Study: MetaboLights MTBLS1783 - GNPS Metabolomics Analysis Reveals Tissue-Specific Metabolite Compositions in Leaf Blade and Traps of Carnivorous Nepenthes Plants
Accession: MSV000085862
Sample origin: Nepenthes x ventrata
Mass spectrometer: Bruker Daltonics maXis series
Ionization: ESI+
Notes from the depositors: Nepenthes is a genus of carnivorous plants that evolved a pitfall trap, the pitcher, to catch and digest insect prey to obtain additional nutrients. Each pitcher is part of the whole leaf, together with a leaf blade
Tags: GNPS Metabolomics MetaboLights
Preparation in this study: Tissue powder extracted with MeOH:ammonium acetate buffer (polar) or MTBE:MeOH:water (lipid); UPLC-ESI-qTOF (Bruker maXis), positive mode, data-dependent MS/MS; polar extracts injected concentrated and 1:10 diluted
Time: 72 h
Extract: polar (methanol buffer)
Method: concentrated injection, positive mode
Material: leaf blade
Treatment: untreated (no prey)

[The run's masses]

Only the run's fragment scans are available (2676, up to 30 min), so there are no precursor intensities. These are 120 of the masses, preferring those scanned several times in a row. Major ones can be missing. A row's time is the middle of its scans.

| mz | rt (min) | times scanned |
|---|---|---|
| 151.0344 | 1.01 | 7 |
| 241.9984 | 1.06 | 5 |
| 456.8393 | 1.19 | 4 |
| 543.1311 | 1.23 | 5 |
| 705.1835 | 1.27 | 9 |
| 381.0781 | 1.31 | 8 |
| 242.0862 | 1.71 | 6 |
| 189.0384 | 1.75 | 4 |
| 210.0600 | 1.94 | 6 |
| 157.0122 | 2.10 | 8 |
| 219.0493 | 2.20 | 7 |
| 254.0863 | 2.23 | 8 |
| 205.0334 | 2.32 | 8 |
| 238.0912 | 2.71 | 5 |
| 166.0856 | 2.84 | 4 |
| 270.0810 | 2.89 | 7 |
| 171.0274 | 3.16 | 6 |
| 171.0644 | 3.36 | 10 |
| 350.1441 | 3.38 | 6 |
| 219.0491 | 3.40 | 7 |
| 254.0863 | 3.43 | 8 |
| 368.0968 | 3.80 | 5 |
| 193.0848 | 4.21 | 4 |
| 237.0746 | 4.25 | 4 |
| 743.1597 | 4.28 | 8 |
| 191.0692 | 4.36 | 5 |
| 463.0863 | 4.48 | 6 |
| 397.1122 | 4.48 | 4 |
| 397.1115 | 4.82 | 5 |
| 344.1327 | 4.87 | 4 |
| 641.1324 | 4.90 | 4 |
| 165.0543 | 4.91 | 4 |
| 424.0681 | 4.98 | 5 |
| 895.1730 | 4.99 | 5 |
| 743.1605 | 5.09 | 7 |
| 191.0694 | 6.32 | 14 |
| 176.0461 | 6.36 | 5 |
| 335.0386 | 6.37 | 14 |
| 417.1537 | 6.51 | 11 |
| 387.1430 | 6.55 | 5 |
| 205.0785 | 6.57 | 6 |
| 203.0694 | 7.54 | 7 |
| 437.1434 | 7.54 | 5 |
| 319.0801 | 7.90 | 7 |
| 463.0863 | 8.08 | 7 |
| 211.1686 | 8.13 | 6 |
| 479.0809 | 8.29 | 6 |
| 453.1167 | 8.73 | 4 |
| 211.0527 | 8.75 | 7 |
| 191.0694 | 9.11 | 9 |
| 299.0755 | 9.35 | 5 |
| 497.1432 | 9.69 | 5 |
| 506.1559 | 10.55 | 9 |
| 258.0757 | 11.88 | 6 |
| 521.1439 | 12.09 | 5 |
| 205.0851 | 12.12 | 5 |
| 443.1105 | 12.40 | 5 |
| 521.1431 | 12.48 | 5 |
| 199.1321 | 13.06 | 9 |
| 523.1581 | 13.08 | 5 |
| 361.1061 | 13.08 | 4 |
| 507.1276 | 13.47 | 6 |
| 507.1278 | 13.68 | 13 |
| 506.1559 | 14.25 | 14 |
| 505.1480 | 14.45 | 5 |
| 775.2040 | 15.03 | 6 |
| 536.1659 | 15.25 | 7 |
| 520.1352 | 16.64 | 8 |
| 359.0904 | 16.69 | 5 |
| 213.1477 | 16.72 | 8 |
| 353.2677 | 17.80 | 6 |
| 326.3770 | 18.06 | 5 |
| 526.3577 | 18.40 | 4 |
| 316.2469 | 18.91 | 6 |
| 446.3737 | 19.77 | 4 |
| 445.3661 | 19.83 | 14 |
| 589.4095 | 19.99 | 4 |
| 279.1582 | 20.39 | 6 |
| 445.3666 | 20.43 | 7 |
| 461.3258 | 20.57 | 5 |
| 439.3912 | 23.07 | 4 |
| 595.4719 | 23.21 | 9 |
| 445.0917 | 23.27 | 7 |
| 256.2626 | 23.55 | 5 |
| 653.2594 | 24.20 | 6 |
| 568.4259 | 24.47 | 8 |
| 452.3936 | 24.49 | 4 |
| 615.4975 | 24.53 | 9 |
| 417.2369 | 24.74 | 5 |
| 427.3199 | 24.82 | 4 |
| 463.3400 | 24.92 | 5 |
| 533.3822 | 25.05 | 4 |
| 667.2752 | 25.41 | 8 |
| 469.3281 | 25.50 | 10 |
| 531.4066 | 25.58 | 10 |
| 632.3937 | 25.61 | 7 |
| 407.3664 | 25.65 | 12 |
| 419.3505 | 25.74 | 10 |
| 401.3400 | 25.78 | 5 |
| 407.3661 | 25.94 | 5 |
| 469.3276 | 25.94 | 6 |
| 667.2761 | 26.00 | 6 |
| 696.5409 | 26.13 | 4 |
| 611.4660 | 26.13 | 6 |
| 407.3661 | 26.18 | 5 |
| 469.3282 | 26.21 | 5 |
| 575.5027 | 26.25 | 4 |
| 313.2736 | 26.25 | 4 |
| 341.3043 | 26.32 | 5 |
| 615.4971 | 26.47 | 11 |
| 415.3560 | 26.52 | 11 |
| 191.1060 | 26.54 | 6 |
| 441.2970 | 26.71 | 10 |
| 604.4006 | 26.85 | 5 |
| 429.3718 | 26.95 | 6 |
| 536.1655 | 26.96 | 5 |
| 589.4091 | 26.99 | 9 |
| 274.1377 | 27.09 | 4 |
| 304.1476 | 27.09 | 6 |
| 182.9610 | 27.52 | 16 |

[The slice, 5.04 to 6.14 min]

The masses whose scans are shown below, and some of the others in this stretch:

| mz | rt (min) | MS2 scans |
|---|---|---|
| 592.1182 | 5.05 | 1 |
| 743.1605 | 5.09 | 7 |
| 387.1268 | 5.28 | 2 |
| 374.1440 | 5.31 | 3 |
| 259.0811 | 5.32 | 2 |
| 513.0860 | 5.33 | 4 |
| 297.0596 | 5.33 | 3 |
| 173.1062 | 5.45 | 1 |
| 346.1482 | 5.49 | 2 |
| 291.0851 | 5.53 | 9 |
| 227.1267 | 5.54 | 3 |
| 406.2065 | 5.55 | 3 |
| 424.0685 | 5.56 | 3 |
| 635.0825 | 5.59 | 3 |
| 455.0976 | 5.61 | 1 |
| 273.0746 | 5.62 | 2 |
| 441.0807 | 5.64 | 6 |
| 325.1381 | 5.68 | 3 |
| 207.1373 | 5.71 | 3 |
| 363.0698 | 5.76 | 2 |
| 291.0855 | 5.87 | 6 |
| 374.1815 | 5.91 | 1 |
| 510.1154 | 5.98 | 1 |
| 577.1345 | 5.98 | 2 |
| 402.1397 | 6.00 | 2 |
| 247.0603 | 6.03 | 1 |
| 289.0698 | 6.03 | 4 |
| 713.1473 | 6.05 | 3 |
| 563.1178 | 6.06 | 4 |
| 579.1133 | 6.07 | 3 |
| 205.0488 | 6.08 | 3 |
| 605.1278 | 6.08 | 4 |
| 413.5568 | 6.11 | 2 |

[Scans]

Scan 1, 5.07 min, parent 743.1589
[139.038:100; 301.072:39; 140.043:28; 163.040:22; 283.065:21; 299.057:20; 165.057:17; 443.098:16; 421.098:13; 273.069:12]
Best ion formula, uncertain: C35H35O16S+. This scan alone may not settle the call.
Peak formulas, by exact mass:
- m/z 139.038 C7H7O3+
- m/z 283.065 C9H15O10+
- m/z 299.057 C13H15O6S+

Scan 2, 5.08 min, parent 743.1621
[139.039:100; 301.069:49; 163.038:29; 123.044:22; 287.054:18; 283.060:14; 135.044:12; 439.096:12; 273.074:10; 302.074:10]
Best ion formula, uncertain: C35H35O16S+. This scan alone may not settle the call.
Peak formulas, by exact mass:
- m/z 123.044 C7H7O2+
- m/z 135.044 C8H7O2+
- m/z 139.039 C7H7O3+
- m/z 163.038 C9H7O3+
- m/z 273.074 C19H13S+
- m/z 283.060 C16H11O5+
- m/z 287.054 C15H11O6+
- m/z 301.069 C20H13OS+

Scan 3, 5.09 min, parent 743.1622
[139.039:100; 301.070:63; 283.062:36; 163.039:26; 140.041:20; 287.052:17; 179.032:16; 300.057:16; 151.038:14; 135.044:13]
Best ion formula, uncertain: C35H35O16S+. This scan alone may not settle the call.
Peak formulas, by exact mass:
- m/z 135.044 C8H7O2+
- m/z 139.039 C7H7O3+
- m/z 163.039 C9H7O3+
- m/z 287.052 C19H11OS+
- m/z 301.070 C16H13O6+

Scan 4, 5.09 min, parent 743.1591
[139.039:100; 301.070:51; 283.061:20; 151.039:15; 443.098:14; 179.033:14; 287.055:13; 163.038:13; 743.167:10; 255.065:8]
Best ion formula, uncertain: C35H35O16S+. This scan alone may not settle the call.
Peak formulas, by exact mass:
- m/z 139.039 C7H7O3+
- m/z 151.039 C8H7O3+
- m/z 163.038 C9H7O3+
- m/z 179.033 C9H7O4+
- m/z 255.065 C15H11O4+
- m/z 283.061 C16H11O5+
- m/z 287.055 C15H11O6+
- m/z 301.070 C16H13O6+
- m/z 743.167 C35H35O16S+ (precursor)

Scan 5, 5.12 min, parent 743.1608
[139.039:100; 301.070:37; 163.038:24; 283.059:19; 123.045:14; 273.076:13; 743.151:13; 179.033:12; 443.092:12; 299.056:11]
Best ion formula, uncertain: C35H35O16S+. This scan alone may not settle the call.
Peak formulas, by exact mass:
- m/z 123.045 C7H7O2+
- m/z 139.039 C7H7O3+
- m/z 163.038 C9H7O3+
- m/z 179.033 C9H7O4+
- m/z 273.076 C15H13O5+
- m/z 283.059 C16H11O5+
- m/z 299.056 C16H11O6+
- m/z 301.070 C16H13O6+
- m/z 443.092 C26H19O5S+

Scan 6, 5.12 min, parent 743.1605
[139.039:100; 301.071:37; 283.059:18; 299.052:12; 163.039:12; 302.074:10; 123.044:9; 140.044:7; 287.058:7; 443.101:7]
Best ion formula, uncertain: C35H35O16S+. This scan alone may not settle the call.
Peak formulas, by exact mass:
- m/z 123.044 C7H7O2+
- m/z 139.039 C7H7O3+
- m/z 163.039 C9H7O3+
- m/z 283.059 C16H11O5+
- m/z 287.058 C12H15O6S+
- m/z 299.052 C20H11OS+
- m/z 301.071 C16H13O6+

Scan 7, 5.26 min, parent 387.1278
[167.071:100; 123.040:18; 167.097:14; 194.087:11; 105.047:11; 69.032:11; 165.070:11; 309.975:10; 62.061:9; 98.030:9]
Best ion formula, uncertain: C17H23O10+. This scan alone may not settle the call.
Peak formulas, by exact mass:
- m/z 165.070 C13H9+
- m/z 167.071 C9H11O3+

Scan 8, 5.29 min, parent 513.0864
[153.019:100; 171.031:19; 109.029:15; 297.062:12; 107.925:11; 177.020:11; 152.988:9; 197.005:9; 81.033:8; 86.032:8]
Best ion formula, uncertain: C21H21O15+. This scan alone may not settle the call.

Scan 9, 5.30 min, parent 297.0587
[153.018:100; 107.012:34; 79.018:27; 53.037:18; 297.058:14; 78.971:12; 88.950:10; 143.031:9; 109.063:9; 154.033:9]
C13H13O8+; most likely C13H12O8 as [M+H]+. No structure assigned. Likely class: Benzene and substituted derivatives.
Peak formulas, by exact mass:
- m/z 79.018 C5H3O+
- m/z 153.018 C7H5O4+
- m/z 297.058 C13H13O8+ (precursor)

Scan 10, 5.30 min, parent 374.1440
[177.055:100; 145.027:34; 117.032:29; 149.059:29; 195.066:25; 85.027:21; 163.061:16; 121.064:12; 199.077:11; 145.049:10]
C16H24NO9+; most likely C16H20O9 as [M+NH4]+. No structure assigned. This scan alone may not settle the call.
Peak formulas, by exact mass:
- m/z 85.027 C4H5O2+
- m/z 121.064 C8H9O+
- m/z 145.027 C9H5O2+
- m/z 145.049 C6H9O4+
- m/z 149.059 C9H9O2+
- m/z 163.061 C6H11O5+
- m/z 177.055 C10H9O3+
Chance of each structure for C16H20O9 [M+NH4]+:
- Feruloyl Hexoside, COc1cc(C=CC(=O)OC2OC(CO)C(O)C(O)C2O)ccc1O (0.12)
- none of these (0.88)

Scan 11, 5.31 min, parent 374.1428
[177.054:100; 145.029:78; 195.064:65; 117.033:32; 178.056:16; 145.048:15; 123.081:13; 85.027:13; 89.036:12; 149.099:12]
[M+NH4]+ of C16H20O9; a weak lead is COc1cc(C=CC(=O)O)ccc1OC1OC(CO)C(O)C(O)C1O or something close to it. Likely class: Organooxygen compounds.
Peak formulas, by exact mass:
- m/z 117.033 C8H5O+
- m/z 123.081 C8H11O+
- m/z 145.029 C9H5O2+
- m/z 145.048 C6H9O4+
- m/z 177.054 C10H9O3+
- m/z 195.064 C10H11O4+
Chance of each structure for C16H20O9 [M+NH4]+:
- COc1cc(C=CC(=O)O)ccc1OC1OC(CO)C(O)C(O)C1O (0.40)
- Feruloyl Hexoside, COc1cc(C=CC(=O)OC2OC(CO)C(O)C(O)C2O)ccc1O (0.12)
- none of these (0.48)

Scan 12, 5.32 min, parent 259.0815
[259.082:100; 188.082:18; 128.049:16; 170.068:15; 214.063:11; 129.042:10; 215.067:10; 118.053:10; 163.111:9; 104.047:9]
Best ion formula, uncertain: C12H11N4O3+.

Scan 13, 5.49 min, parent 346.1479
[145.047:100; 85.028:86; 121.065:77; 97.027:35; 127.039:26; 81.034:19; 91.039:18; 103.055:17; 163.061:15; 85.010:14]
C15H24NO8+; most likely C15H20O8 as [M+NH4]+. No structure assigned. This scan alone may not settle the call.
Peak formulas, by exact mass:
- m/z 81.034 C5H5O+
- m/z 85.028 C4H5O2+
- m/z 91.039 C3H7O3+
- m/z 97.027 C5H5O2+
- m/z 103.055 C8H7+
- m/z 121.065 C8H9O+
- m/z 127.039 C6H7O3+

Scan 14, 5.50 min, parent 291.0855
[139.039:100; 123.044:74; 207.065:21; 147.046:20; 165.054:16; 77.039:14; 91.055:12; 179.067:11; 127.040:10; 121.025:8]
[M+H]+ of C15H14O6, probably epicatechin, Oc1cc(O)c2c(c1)OC(c1ccc(O)c(O)c1)C(O)C2. Likely class: Flavonoids.
Peak formulas, by exact mass:
- m/z 77.039 C6H5+ phenyl
- m/z 91.055 C7H7+ benzyl/tropylium
- m/z 123.044 C7H7O2+
- m/z 127.040 C6H7O3+
- m/z 139.039 C7H7O3+
- m/z 165.054 C9H9O3+
- m/z 207.065 C11H11O4+ (C4H4O2 lost)
Chance of each structure for C15H14O6 [M+H]+:
- epicatechin, Oc1cc(O)c2c(c1)OC(c1ccc(O)c(O)c1)C(O)C2 (0.79)
- none of these (0.21)

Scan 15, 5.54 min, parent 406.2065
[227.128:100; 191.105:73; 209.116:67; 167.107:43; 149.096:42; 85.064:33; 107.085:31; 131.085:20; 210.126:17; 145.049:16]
[M+NH4]+ of C18H28O9; a weak lead is 12:4+3O fatty acyl hexoside, O=C(O)CC1CCC(=O)C1CC=CCCOC1OC(CO)C(O)C(O)C1O or something close to it. Likely class: Fatty Acyls.
Peak formulas, by exact mass:
- m/z 85.064 C5H9O+
- m/z 107.085 C8H11+
- m/z 131.085 C10H11+
- m/z 145.049 C6H9O4+
- m/z 149.096 C10H13O+
- m/z 167.107 C10H15O2+
- m/z 210.126 C12H18O3+•
- m/z 227.128 C12H19O4+
Chance of each structure for C18H28O9 [M+NH4]+:
- 12:4+3O fatty acyl hexoside, O=C(O)CC1CCC(=O)C1CC=CCCOC1OC(CO)C(O)C(O)C1O (0.33)
- beta-Glucopyranosyl-11-hydroxyjasmonic acid, CC(C=CCC1C(=O)CCC1CC(=O)O)OC1OC(CO)C(O)C(O)C1O (0.09)
- O=C(O)CC1CCC(=O)C1CC=CCCOC1C(CO)OC(O)C(O)C1O (0.06)
- CC(C=CCC1C(=O)CCC1CC(=O)O)OC1(O)C(CO)OCC(O)C1O (0.03)
- none of these (0.49)

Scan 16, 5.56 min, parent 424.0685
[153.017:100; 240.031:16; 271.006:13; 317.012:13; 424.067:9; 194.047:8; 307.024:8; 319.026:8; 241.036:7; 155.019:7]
C18H18NO9S+; most likely C18H17NO9S as [M+H]+. No structure assigned. This scan alone may not settle the call.
Peak formulas, by exact mass:
- m/z 153.017 C7H5O4+
- m/z 240.031 C10H10NO4S+
- m/z 317.012 C15H9O6S+
- m/z 319.026 C15H11O6S+
- m/z 424.067 C18H18NO9S+ (precursor)
Chance of each structure for C18H17NO9S [M+H]+:
- NC(CSc1c(C2Oc3cc(O)cc(O)c3C(=O)C2O)ccc(O)c1O)C(=O)O (in silico) (0.10)
- NC(CSc1cc(C2Oc3cc(O)cc(O)c3C(=O)C2O)cc(O)c1O)C(=O)O (in silico) (0.03)
- none of these (0.87)

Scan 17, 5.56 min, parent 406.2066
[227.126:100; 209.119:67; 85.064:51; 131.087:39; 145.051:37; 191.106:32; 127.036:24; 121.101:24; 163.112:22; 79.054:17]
The ion is C18H32NO9+.

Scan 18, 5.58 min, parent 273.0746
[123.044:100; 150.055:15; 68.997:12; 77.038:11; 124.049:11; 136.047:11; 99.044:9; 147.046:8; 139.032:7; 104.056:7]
Best ion formula, uncertain: C15H13O5+. This scan alone may not settle the call.
Peak formulas, by exact mass:
- m/z 68.997 C3HO2+
- m/z 77.038 C6H5+
- m/z 99.044 C5H7O2+
- m/z 123.044 C7H7O2+

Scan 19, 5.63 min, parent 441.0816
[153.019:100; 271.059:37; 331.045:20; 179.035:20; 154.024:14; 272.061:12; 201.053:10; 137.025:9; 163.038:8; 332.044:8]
Best ion formula, uncertain: C16H13N10O4S+.
Peak formulas, by exact mass:
- m/z 153.019 C7H5O4+
- m/z 331.045 C10H7N10O2S+

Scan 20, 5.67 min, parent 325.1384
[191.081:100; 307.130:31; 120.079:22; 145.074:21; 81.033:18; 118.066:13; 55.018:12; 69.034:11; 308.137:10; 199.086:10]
C15H21N2O6+; most likely C15H20N2O6 as [M+H]+. No structure assigned.
Peak formulas, by exact mass:
- m/z 55.018 C3H3O+
- m/z 69.034 C4H5O+
- m/z 81.033 C5H5O+
- m/z 191.081 C10H11N2O2+
- m/z 199.086 C12H11N2O+
- m/z 307.130 C15H19N2O5+ (H2O lost)
- m/z 308.137 C15H20N2O5+•
Chance of each structure for C15H20N2O6 [M+H]+:
- Quinoxalinedione + 2Methyl +, Cc1cc2[nH]c(=O)c(=O)n(CC(O)C(O)C(O)CO)c2cc1C (0.43)
- Cc1cc2[nH]c(=O)c(=O)n(C(O)C(O)C(O)CCO)c2cc1C (in silico) (0.09)
- none of these (0.48)

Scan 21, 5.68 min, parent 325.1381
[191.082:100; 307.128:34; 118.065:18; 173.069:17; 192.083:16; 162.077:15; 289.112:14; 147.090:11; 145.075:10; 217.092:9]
[M+H]+ of C15H20N2O6; a weak lead is Quinoxalinedione + 2Methyl +, Cc1cc2[nH]c(=O)c(=O)n(CC(O)C(O)C(O)CO)c2cc1C or something close to it.
Peak formulas, by exact mass:
- m/z 118.065 C8H8N+
- m/z 145.075 C9H9N2+
- m/z 191.082 C10H11N2O2+
- m/z 307.128 C15H19N2O5+ (H2O lost)

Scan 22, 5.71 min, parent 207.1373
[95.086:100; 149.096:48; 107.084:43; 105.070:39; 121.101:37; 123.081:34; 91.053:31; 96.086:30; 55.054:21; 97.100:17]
C13H19O2+; most likely C13H18O2 as [M+H]+. No structure assigned.
Peak formulas, by exact mass:
- m/z 55.054 C4H7+
- m/z 95.086 C7H11+
- m/z 105.070 C8H9+
- m/z 121.101 C9H13+ (C4H6O2 lost)
- m/z 123.081 C8H11O+ (C5H8O lost)
- m/z 149.096 C10H13O+ (C3H6O lost)
Chance of each structure for C13H18O2 [M+H]+:
- 4-Oxo-b-ionone, CC(=O)C=CC1=C(C)C(=O)CCC1(C)C (0.06)
- 3,5,5-trimethyl-4-[(E)-3-oxobut-1-enyl]cyclohex-3-en-1-one, CC(=O)C=CC1=C(C)CC(=O)CC1(C)C (0.04)
- none of these (0.90)

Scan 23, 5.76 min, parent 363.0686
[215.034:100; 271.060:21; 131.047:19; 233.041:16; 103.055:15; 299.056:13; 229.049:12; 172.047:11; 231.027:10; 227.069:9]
Best ion formula, uncertain: C17H15O9+. This scan alone may not settle the call.
Peak formulas, by exact mass:
- m/z 103.055 C8H7+
- m/z 215.034 C12H7O4+
- m/z 227.069 C14H11O3+
- m/z 229.049 C13H9O4+
- m/z 271.060 C15H11O5+ (C2H4O4 lost)
- m/z 299.056 C16H11O6+ (CH2O2 + H2O lost)

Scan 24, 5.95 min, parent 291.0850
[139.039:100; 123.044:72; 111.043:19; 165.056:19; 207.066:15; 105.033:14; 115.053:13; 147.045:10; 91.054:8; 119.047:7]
[M+H]+ of C15H14O6, probably epicatechin, Oc1cc(O)c2c(c1)OC(c1ccc(O)c(O)c1)C(O)C2. Likely class: Flavonoids.
Peak formulas, by exact mass:
- m/z 91.054 C7H7+ benzyl/tropylium
- m/z 105.033 C7H5O+
- m/z 111.043 C6H7O2+
- m/z 123.044 C7H7O2+
- m/z 139.039 C7H7O3+
- m/z 147.045 C9H7O2+
- m/z 207.066 C11H11O4+ (C4H4O2 lost)
Chance of each structure for C15H14O6 [M+H]+:
- epicatechin, Oc1cc(O)c2c(c1)OC(c1ccc(O)c(O)c1)C(O)C2 (0.78)
- none of these (0.22)

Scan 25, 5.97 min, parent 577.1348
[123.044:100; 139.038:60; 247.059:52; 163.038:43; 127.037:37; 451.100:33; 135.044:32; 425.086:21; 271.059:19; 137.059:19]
Best ion formula, uncertain: C30H25O12+. This scan alone may not settle the call.
Peak formulas, by exact mass:
- m/z 123.044 C7H7O2+
- m/z 135.044 C8H7O2+
- m/z 137.059 C8H9O2+
- m/z 163.038 C9H7O3+
- m/z 247.059 C13H11O5+
- m/z 271.059 C15H11O5+
- m/z 425.086 C22H17O9+
- m/z 451.100 C24H19O9+
Chance of each structure for C30H24O12 [M+H]+:
- Epicatechin-(2beta->7,4beta->6)-catechin, Oc1cc(O)c2c(c1)OC1(c3ccc(O)c(O)c3)Oc3cc4c(c(O)c3C2C1O)CC(O)C(c1ccc(O)c(O)c1)O4 (0.10)
- none of these (0.90)

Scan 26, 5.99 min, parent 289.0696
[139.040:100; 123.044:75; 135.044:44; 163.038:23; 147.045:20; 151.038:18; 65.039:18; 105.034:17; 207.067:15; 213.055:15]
C15H13O6+; most likely C15H12O6 as [M+H]+. No structure assigned. This scan alone may not settle the call.
Peak formulas, by exact mass:
- m/z 65.039 C5H5+
- m/z 105.034 C7H5O+
- m/z 123.044 C7H7O2+
- m/z 135.044 C8H7O2+
- m/z 139.040 C7H7O3+
- m/z 147.045 C9H7O2+
- m/z 163.038 C9H7O3+
- m/z 213.055 C13H9O3+ (C2H4O3 lost)
Chance of each structure for C15H12O6 [M+H]+:
- O=C1c2cc(O)cc(O)c2OCC1c1ccc(O)c(O)c1 (0.08)
- O=C1c2ccc(O)cc2OCC1c1cc(O)c(O)c(O)c1 (0.07)
- Oc1ccc2c(c1)OC1c3c(O)cc(O)cc3OC2C1O (0.04)
- Dalbergioidin, O=C1c2c(O)cc(O)cc2OCC1c1ccc(O)cc1O (0.03)
- none of these (0.78)

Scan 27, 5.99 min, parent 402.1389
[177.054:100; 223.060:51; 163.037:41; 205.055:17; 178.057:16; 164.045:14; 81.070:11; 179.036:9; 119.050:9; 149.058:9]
C17H24NO10+; most likely C17H20O10 as [M+NH4]+. No structure assigned. This scan alone may not settle the call.
Peak formulas, by exact mass:
- m/z 81.070 C6H9+
- m/z 119.050 C8H7O+
- m/z 177.054 C10H9O3+
- m/z 223.060 C11H11O5+

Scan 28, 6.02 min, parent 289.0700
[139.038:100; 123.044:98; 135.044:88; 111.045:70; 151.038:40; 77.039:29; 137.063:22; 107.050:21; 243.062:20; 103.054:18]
C15H13O6+; most likely C15H12O6 as [M+H]+. No structure assigned.

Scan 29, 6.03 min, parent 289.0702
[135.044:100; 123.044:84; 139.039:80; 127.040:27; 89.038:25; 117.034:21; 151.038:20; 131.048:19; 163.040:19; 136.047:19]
C15H13O6+; most likely C15H12O6 as [M+H]+. No structure assigned.
Peak formulas, by exact mass:
- m/z 89.038 C7H5+
- m/z 117.034 C8H5O+
- m/z 123.044 C7H7O2+
- m/z 135.044 C8H7O2+
- m/z 139.039 C7H7O3+
- m/z 151.038 C8H7O3+
Chance of each structure for C15H12O6 [M+H]+:
- O=C1Cc2c(O)cc(O)cc2OC1c1ccc(O)c(O)c1 (0.13)
- 2-(3,4-dihydroxyphenyl)-4H-chromene-4,5,7-triol, Oc1cc(O)c2c(c1)OC(c1ccc(O)c(O)c1)=CC2O (0.06)
- 4-(5,7-dihydroxy-2H-chromen-3-yl)benzene-1,2,3-triol, Oc1cc(O)c2c(c1)OCC(c1ccc(O)c(O)c1O)=C2 (0.03)
- none of these (0.78)

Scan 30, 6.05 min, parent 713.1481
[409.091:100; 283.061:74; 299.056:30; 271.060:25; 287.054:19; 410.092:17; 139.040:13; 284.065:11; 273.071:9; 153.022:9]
C37H29O15+; most likely C37H28O15 as [M+H]+. No structure assigned.
Peak formulas, by exact mass:
- m/z 271.060 C15H11O5+
- m/z 283.061 C16H11O5+
- m/z 287.054 C15H11O6+
- m/z 299.056 C16H11O6+
- m/z 409.091 C22H17O8+

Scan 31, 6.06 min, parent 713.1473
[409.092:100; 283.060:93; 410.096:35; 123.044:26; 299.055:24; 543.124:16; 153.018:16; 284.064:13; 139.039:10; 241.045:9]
C37H29O15+; most likely C37H28O15 as [M+H]+. No structure assigned.
Peak formulas, by exact mass:
- m/z 123.044 C7H7O2+
- m/z 139.039 C7H7O3+
- m/z 153.018 C7H5O4+
- m/z 283.060 C16H11O5+
- m/z 299.055 C16H11O6+
- m/z 409.092 C22H17O8+

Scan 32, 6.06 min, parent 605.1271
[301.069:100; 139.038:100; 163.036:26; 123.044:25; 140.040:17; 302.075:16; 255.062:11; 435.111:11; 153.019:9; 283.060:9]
C31H25O13+; most likely C31H24O13 as [M+H]+. No structure assigned. This scan alone may not settle the call.
Peak formulas, by exact mass:
- m/z 123.044 C7H7O2+
- m/z 139.038 C7H7O3+
- m/z 283.060 C16H11O5+
- m/z 301.069 C16H13O6+

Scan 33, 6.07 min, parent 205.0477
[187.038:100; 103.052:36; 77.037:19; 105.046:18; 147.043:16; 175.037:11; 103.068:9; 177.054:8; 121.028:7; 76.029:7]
The ion is C11H9O4+. This scan alone may not settle the call.

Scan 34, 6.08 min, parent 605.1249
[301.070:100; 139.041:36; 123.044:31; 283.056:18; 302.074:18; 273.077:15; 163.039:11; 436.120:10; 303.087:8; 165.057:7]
C31H25O13+; most likely C31H24O13 as [M+H]+. No structure assigned. This scan alone may not settle the call.
Peak formulas, by exact mass:
- m/z 123.044 C7H7O2+
- m/z 163.039 C9H7O3+
- m/z 301.070 C16H13O6+

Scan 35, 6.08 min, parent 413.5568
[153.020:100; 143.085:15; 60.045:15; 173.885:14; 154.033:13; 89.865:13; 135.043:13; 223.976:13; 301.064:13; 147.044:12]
By mass alone: 143.085 C11H11+. Formula: undetermined. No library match.

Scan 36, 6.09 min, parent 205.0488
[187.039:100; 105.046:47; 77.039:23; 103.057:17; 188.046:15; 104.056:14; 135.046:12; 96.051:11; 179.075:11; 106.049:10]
C11H9O4+; most likely C11H8O4 as [M+H]+. No structure assigned.
Peak formulas, by exact mass:
- m/z 77.039 C6H5+
- m/z 187.039 C11H7O3+ (H2O lost)
- m/z 188.046 C11H8O3+•

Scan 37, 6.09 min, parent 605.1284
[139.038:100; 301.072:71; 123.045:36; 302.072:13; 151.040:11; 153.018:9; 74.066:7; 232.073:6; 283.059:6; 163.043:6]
C31H25O13+; most likely C31H24O13 as [M+H]+. No structure assigned. Likely class: Flavonoids.
Peak formulas, by exact mass:
- m/z 139.038 C7H7O3+
- m/z 153.018 C7H5O4+
- m/z 283.059 C16H11O5+
- m/z 301.072 C16H13O6+

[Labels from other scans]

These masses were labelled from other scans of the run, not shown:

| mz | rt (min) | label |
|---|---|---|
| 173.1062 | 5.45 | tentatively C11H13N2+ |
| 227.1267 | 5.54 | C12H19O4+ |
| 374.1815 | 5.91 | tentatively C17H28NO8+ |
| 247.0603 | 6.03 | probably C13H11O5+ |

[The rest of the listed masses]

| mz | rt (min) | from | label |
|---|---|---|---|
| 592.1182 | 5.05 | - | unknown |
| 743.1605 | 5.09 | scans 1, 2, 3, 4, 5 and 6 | tentatively C35H35O16S+ |
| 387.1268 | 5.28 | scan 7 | tentatively C17H23O10+ |
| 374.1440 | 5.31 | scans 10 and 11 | tentatively COc1cc(C=CC(=O)O)ccc1OC1OC(CO)C(O)C(O)C1O or an isomer, C16H20O9 [M+NH4]+ |
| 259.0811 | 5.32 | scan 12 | tentatively C12H11N4O3+ |
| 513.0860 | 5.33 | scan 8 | tentatively C21H21O15+ |
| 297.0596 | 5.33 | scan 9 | probably C13H12O8 [M+H]+ |
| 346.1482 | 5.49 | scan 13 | probably C15H20O8 [M+NH4]+ |
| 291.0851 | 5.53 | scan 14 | likely epicatechin, C15H14O6 [M+H]+ |
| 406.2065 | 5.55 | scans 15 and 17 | tentatively 12:4+3O fatty acyl hexoside or an isomer, C18H28O9 [M+NH4]+ |
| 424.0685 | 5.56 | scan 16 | probably C18H17NO9S [M+H]+ |
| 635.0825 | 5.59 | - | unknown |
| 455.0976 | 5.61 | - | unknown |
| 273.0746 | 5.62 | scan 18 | tentatively C15H13O5+ |
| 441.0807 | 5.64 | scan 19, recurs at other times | tentatively C16H13N10O4S+ (perhaps background, or a peak's tail) |
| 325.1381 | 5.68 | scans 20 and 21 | tentatively Quinoxalinedione + 2Methyl + or an isomer, C15H20N2O6 [M+H]+ |
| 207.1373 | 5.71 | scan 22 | probably C13H18O2 [M+H]+ |
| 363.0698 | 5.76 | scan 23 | tentatively C17H15O9+ |
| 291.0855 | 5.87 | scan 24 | likely epicatechin, C15H14O6 [M+H]+ |
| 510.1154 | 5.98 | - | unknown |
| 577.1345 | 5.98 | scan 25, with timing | probably [2M+H]+ of the molecule that gives 289.0698 (C15H12O6) |
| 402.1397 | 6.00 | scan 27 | probably C17H20O10 [M+NH4]+ |
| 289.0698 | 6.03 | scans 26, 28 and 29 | probably C15H12O6 [M+H]+ |
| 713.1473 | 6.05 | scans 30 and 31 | probably C37H28O15 [M+H]+ |
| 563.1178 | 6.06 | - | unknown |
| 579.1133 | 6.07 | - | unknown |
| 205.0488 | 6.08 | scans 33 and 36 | probably C11H8O4 [M+H]+ |
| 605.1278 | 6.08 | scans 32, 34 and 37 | probably C31H24O13 [M+H]+ |
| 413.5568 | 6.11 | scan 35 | unknown |

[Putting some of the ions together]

- At 6.03 min, 2 masses probably come from one molecule, C15H12O6: 289.0698 [M+H]+ and 577.1345 [2M+H]+.